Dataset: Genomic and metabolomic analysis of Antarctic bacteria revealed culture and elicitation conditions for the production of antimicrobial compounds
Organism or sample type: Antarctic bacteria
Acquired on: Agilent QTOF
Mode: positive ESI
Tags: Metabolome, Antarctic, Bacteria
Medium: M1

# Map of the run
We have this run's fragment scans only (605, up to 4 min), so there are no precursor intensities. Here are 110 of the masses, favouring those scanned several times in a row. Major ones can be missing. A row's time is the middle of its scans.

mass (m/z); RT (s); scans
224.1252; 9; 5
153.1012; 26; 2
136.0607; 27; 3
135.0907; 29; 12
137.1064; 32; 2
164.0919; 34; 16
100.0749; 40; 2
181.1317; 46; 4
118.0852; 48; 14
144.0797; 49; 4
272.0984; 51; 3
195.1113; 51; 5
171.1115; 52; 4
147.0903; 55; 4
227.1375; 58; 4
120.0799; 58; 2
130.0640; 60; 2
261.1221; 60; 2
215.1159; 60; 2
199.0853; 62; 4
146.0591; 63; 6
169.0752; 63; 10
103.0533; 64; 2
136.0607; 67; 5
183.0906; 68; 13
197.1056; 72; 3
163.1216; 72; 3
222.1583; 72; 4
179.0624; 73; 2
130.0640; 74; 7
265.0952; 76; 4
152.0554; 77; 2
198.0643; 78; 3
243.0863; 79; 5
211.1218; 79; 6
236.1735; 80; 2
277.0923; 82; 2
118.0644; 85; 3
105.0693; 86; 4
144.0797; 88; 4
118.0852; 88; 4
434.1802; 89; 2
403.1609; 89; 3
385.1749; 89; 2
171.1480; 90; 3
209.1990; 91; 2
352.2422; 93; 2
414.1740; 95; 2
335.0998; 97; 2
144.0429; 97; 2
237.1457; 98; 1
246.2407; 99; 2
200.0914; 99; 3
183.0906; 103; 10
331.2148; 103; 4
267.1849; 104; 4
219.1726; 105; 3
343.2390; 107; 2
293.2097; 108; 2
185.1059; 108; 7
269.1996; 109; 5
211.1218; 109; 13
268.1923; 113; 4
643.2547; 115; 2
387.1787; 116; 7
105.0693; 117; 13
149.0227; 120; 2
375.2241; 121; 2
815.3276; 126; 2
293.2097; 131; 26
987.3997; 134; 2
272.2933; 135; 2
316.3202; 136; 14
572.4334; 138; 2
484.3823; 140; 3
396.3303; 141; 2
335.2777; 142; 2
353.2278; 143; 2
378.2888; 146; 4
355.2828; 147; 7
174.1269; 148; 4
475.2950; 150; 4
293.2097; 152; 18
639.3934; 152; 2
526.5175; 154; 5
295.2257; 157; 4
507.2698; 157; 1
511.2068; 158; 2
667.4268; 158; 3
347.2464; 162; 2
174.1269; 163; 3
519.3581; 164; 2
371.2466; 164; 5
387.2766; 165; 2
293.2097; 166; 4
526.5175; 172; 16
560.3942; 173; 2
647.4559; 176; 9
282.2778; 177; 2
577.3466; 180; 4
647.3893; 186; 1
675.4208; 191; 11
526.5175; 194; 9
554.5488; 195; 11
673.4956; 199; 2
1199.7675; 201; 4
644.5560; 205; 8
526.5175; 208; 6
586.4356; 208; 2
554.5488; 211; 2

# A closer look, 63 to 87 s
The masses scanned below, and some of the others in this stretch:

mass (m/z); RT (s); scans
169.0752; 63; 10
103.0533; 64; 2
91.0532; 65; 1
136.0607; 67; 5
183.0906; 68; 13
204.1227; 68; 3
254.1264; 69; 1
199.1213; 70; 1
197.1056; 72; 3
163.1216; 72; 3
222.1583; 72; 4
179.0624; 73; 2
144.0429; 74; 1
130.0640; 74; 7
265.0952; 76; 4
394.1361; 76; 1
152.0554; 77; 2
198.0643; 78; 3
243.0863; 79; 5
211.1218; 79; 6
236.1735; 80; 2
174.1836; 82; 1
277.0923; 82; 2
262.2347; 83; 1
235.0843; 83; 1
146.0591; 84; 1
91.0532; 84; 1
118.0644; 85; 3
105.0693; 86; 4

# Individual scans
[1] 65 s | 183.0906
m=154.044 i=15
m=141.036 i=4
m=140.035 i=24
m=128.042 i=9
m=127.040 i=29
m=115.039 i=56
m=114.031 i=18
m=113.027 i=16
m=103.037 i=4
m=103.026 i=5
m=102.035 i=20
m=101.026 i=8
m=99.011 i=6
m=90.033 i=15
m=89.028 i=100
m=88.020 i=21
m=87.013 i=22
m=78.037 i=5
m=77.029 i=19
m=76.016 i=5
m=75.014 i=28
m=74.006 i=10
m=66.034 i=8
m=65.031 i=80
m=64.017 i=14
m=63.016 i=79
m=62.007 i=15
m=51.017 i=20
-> Best ion formula, uncertain: C12H11N2+. A better scan would help confirm this. Much of the strong signal is not assigned to this ion.

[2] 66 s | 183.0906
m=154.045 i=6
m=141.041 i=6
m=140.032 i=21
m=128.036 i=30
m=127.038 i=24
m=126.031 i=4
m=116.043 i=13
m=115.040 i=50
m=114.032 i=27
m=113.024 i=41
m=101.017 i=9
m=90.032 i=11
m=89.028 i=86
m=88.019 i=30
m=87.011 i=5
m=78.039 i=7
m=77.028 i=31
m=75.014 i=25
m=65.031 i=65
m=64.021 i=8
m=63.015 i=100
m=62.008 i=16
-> Best ion formula, uncertain: C12H11N2+. A better scan would help confirm this. Much of the strong signal is not assigned to this ion.

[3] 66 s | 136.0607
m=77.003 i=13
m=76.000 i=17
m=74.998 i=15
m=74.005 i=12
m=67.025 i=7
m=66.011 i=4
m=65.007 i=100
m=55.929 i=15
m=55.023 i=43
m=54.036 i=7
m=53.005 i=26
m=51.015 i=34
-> Best ion formula, uncertain: C5H6N5+. Much of the strong signal is not assigned to this ion.

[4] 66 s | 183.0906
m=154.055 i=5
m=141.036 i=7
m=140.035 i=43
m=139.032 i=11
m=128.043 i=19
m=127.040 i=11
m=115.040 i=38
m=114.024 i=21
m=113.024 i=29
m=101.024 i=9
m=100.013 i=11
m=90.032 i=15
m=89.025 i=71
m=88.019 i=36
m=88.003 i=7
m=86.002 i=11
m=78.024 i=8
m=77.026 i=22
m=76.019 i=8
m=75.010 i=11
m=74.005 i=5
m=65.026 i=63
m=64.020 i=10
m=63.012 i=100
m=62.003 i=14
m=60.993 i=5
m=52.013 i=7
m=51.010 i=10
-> Best ion formula, uncertain: C12H11N2+. A better scan would help confirm this.

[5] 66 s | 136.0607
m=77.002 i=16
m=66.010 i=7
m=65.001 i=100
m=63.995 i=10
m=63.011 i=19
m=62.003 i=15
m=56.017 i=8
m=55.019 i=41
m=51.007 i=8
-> Best ion formula, uncertain: C5H6N5+. A better scan would help confirm this. Much of the strong signal is not assigned to this ion.

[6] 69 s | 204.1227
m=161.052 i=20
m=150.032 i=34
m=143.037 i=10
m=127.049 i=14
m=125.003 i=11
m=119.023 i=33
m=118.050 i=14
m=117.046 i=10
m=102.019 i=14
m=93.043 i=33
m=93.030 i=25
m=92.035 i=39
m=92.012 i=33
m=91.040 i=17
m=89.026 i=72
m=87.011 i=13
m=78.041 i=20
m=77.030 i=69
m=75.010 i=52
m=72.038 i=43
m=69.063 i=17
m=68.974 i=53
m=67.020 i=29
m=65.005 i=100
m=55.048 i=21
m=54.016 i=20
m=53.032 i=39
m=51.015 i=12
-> Best ion formula, uncertain: C10H14N5+. A better scan would help confirm this. Much of the strong signal is not assigned to this ion.

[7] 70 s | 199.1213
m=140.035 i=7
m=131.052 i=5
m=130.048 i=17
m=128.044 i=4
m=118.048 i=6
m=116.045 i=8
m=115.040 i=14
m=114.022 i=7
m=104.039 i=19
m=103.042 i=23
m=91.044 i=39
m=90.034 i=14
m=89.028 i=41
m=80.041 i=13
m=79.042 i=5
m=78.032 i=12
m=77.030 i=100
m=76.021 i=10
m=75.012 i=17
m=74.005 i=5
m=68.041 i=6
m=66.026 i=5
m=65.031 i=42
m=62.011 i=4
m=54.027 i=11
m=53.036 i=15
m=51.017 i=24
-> The ion is C13H15N2+. A better scan would help confirm this. Much of the strong signal is not assigned to this ion.

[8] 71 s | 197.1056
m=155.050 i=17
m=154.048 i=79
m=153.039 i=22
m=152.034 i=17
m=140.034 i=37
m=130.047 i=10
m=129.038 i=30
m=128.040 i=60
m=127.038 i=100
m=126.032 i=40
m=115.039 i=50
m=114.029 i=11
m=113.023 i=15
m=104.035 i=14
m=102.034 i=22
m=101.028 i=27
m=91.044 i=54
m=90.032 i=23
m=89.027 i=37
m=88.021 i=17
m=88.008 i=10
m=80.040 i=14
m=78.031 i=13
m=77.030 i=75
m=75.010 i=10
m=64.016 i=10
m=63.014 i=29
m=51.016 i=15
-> Best ion formula, uncertain: C13H13N2+. A better scan would help confirm this. Much of the strong signal is not assigned to this ion.

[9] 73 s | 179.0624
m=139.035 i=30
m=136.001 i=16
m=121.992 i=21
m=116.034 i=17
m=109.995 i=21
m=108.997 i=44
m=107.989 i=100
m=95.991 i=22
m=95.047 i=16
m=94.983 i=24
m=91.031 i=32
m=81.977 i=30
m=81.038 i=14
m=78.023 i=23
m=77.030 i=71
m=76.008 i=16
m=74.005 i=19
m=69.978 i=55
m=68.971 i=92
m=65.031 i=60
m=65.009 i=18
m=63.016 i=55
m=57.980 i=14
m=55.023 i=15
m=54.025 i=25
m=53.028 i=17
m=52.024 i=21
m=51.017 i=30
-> Best ion formula, uncertain: C9H11N2S+. A better scan would help confirm this. Much of the strong signal is not assigned to this ion.

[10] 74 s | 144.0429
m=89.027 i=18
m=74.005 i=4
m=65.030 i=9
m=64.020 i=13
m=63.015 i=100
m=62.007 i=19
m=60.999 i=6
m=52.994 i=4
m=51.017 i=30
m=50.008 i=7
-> Best ion formula, uncertain: C9H6NO+. A better scan would help confirm this. Much of the strong signal is not assigned to this ion.

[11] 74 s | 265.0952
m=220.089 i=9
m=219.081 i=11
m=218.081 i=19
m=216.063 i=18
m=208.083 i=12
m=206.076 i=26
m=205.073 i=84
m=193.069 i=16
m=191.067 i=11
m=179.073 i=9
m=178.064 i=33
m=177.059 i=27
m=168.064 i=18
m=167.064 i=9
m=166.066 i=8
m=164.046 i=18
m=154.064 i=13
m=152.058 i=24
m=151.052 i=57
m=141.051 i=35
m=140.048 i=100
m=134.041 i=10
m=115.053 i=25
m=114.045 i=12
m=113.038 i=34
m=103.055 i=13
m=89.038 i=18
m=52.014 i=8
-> Losses from the precursor: C2H4O2 to 205.073. The ion is C16H13N2O2+. A better scan would help confirm this. Much of the strong signal is not assigned to this ion.

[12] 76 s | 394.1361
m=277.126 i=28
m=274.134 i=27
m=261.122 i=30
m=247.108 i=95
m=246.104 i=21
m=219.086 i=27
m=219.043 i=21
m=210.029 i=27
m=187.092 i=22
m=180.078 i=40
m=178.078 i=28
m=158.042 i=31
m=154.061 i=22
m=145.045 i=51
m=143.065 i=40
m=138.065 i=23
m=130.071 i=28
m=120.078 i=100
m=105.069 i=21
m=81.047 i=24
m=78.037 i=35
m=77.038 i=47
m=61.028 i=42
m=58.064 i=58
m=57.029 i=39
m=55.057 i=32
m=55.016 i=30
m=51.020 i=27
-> By mass alone: 61.028 C2H5O2+, 58.064 C3H8N+, 55.016 C3H3O+. No confident formula. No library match.

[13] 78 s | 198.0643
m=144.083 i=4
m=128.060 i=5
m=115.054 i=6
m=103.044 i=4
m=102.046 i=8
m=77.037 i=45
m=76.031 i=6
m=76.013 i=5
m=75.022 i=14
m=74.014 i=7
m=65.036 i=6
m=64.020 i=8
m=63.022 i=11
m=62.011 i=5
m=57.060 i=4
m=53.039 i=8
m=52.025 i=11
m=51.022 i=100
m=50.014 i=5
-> Best ion formula, uncertain: C11H8N3O+. May be an in-source fragment.

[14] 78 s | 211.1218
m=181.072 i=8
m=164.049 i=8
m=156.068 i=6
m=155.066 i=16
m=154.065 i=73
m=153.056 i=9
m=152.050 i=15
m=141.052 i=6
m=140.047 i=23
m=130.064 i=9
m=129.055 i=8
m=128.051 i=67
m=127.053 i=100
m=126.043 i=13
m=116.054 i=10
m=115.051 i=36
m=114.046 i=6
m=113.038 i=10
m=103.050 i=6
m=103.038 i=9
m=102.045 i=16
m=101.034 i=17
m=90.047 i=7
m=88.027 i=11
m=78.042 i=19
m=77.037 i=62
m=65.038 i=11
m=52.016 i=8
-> Losses from the precursor: C3H9N to 152.050. Best ion formula, uncertain: C14H15N2+. A better scan would help confirm this.

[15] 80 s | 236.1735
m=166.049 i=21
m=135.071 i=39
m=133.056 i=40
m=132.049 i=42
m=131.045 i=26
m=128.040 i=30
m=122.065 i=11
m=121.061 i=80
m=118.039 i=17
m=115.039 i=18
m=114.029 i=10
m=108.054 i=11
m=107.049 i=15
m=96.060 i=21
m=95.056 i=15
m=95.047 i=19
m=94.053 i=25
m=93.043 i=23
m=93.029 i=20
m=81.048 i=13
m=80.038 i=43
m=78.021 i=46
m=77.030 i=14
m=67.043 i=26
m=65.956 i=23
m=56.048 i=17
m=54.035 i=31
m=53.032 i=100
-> Best ion formula, uncertain: C13H22N3O+. A better scan would help confirm this. Much of the strong signal is not assigned to this ion.

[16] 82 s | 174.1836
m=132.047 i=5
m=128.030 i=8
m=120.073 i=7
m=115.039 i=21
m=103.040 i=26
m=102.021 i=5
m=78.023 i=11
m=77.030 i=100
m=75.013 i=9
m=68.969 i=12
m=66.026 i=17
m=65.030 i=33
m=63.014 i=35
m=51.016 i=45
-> Best ion formula, uncertain: C10H24NO+. A better scan would help confirm this. Much of the strong signal is not assigned to this ion.

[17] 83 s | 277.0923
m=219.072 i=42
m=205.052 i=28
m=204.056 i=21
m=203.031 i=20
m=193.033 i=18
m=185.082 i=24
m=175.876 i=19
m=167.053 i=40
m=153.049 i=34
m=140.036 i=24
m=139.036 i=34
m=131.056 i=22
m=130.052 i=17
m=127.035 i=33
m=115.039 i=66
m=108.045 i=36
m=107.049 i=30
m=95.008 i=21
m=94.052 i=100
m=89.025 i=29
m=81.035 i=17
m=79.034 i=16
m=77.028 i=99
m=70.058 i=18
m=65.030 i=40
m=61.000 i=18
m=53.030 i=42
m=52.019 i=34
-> Losses from the precursor: C6H10O5 to 115.039. By mass alone: 52.019 C3H2N+. No confident formula. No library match.

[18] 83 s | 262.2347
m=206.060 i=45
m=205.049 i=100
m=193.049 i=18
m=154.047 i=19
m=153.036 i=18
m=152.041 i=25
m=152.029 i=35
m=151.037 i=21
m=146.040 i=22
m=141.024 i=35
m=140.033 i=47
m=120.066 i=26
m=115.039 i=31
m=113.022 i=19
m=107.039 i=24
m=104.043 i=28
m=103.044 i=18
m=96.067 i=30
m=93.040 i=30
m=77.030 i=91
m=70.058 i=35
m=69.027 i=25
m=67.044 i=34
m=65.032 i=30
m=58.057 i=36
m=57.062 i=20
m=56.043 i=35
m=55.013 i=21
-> Best ion formula, uncertain: C14H32NO3+. A better scan would help confirm this. Much of the strong signal is not assigned to this ion.

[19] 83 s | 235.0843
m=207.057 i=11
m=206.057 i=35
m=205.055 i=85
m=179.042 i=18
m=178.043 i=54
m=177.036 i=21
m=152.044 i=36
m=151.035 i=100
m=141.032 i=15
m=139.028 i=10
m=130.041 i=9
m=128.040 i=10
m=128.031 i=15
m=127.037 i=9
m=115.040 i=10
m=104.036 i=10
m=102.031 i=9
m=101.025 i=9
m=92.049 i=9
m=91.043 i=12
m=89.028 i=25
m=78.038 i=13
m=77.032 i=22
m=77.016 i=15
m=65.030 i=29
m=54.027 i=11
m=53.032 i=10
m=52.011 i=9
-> The ion is C15H11N2O+. A better scan would help confirm this. Much of the strong signal is not assigned to this ion.

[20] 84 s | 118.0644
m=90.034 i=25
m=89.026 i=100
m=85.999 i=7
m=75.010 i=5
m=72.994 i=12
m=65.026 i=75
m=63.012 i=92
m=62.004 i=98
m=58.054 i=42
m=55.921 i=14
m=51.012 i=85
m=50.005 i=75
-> Losses from the precursor: C2H4 to 90.034. The ion is C8H8N+. A better scan would help confirm this. Much of the strong signal is not assigned to this ion.

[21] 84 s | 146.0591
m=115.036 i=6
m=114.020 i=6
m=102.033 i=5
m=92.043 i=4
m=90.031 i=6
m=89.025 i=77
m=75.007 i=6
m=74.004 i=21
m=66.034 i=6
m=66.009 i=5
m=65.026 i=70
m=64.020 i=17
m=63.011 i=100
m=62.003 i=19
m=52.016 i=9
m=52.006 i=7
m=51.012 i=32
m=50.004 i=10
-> The ion is C9H8NO+. A better scan would help confirm this.

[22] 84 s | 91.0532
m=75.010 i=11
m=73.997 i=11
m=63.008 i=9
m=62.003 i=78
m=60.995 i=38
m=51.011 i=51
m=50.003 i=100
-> Best ion formula, uncertain: C7H7+. A better scan would help confirm this. Much of the strong signal is not assigned to this ion.

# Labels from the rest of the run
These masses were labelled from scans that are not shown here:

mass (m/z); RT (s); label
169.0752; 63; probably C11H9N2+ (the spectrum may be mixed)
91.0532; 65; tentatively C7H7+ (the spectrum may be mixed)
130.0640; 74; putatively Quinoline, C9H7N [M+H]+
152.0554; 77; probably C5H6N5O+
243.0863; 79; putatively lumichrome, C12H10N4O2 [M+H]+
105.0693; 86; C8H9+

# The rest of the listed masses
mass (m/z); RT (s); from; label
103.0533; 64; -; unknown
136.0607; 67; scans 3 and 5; tentatively C5H6N5+ (the spectrum may be mixed)
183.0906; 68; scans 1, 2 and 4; tentatively C12H11N2+ (the spectrum may be mixed)
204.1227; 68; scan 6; tentatively C10H14N5+ (the spectrum may be mixed)
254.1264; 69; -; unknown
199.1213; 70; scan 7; probably C13H15N2+ (the spectrum may be mixed)
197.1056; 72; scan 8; tentatively C13H13N2+ (the spectrum may be mixed)
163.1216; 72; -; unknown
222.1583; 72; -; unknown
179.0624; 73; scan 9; tentatively C9H11N2S+ (the spectrum may be mixed)
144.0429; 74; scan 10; tentatively C9H6NO+ (the spectrum may be mixed)
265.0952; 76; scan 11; probably C16H13N2O2+ (the spectrum may be mixed)
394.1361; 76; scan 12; unknown
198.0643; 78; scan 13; tentatively C11H8N3O+
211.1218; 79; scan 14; tentatively C14H15N2+
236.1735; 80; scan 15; tentatively C13H22N3O+ (the spectrum may be mixed)
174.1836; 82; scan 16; tentatively C10H24NO+ (the spectrum may be mixed)
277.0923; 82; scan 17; unknown
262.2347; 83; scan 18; tentatively C14H32NO3+ (the spectrum may be mixed)
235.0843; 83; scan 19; probably C15H11N2O+ (the spectrum may be mixed)
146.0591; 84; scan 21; probably C9H8NO+
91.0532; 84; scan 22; tentatively C7H7+ (the spectrum may be mixed)
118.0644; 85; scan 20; probably C8H8N+ (the spectrum may be mixed)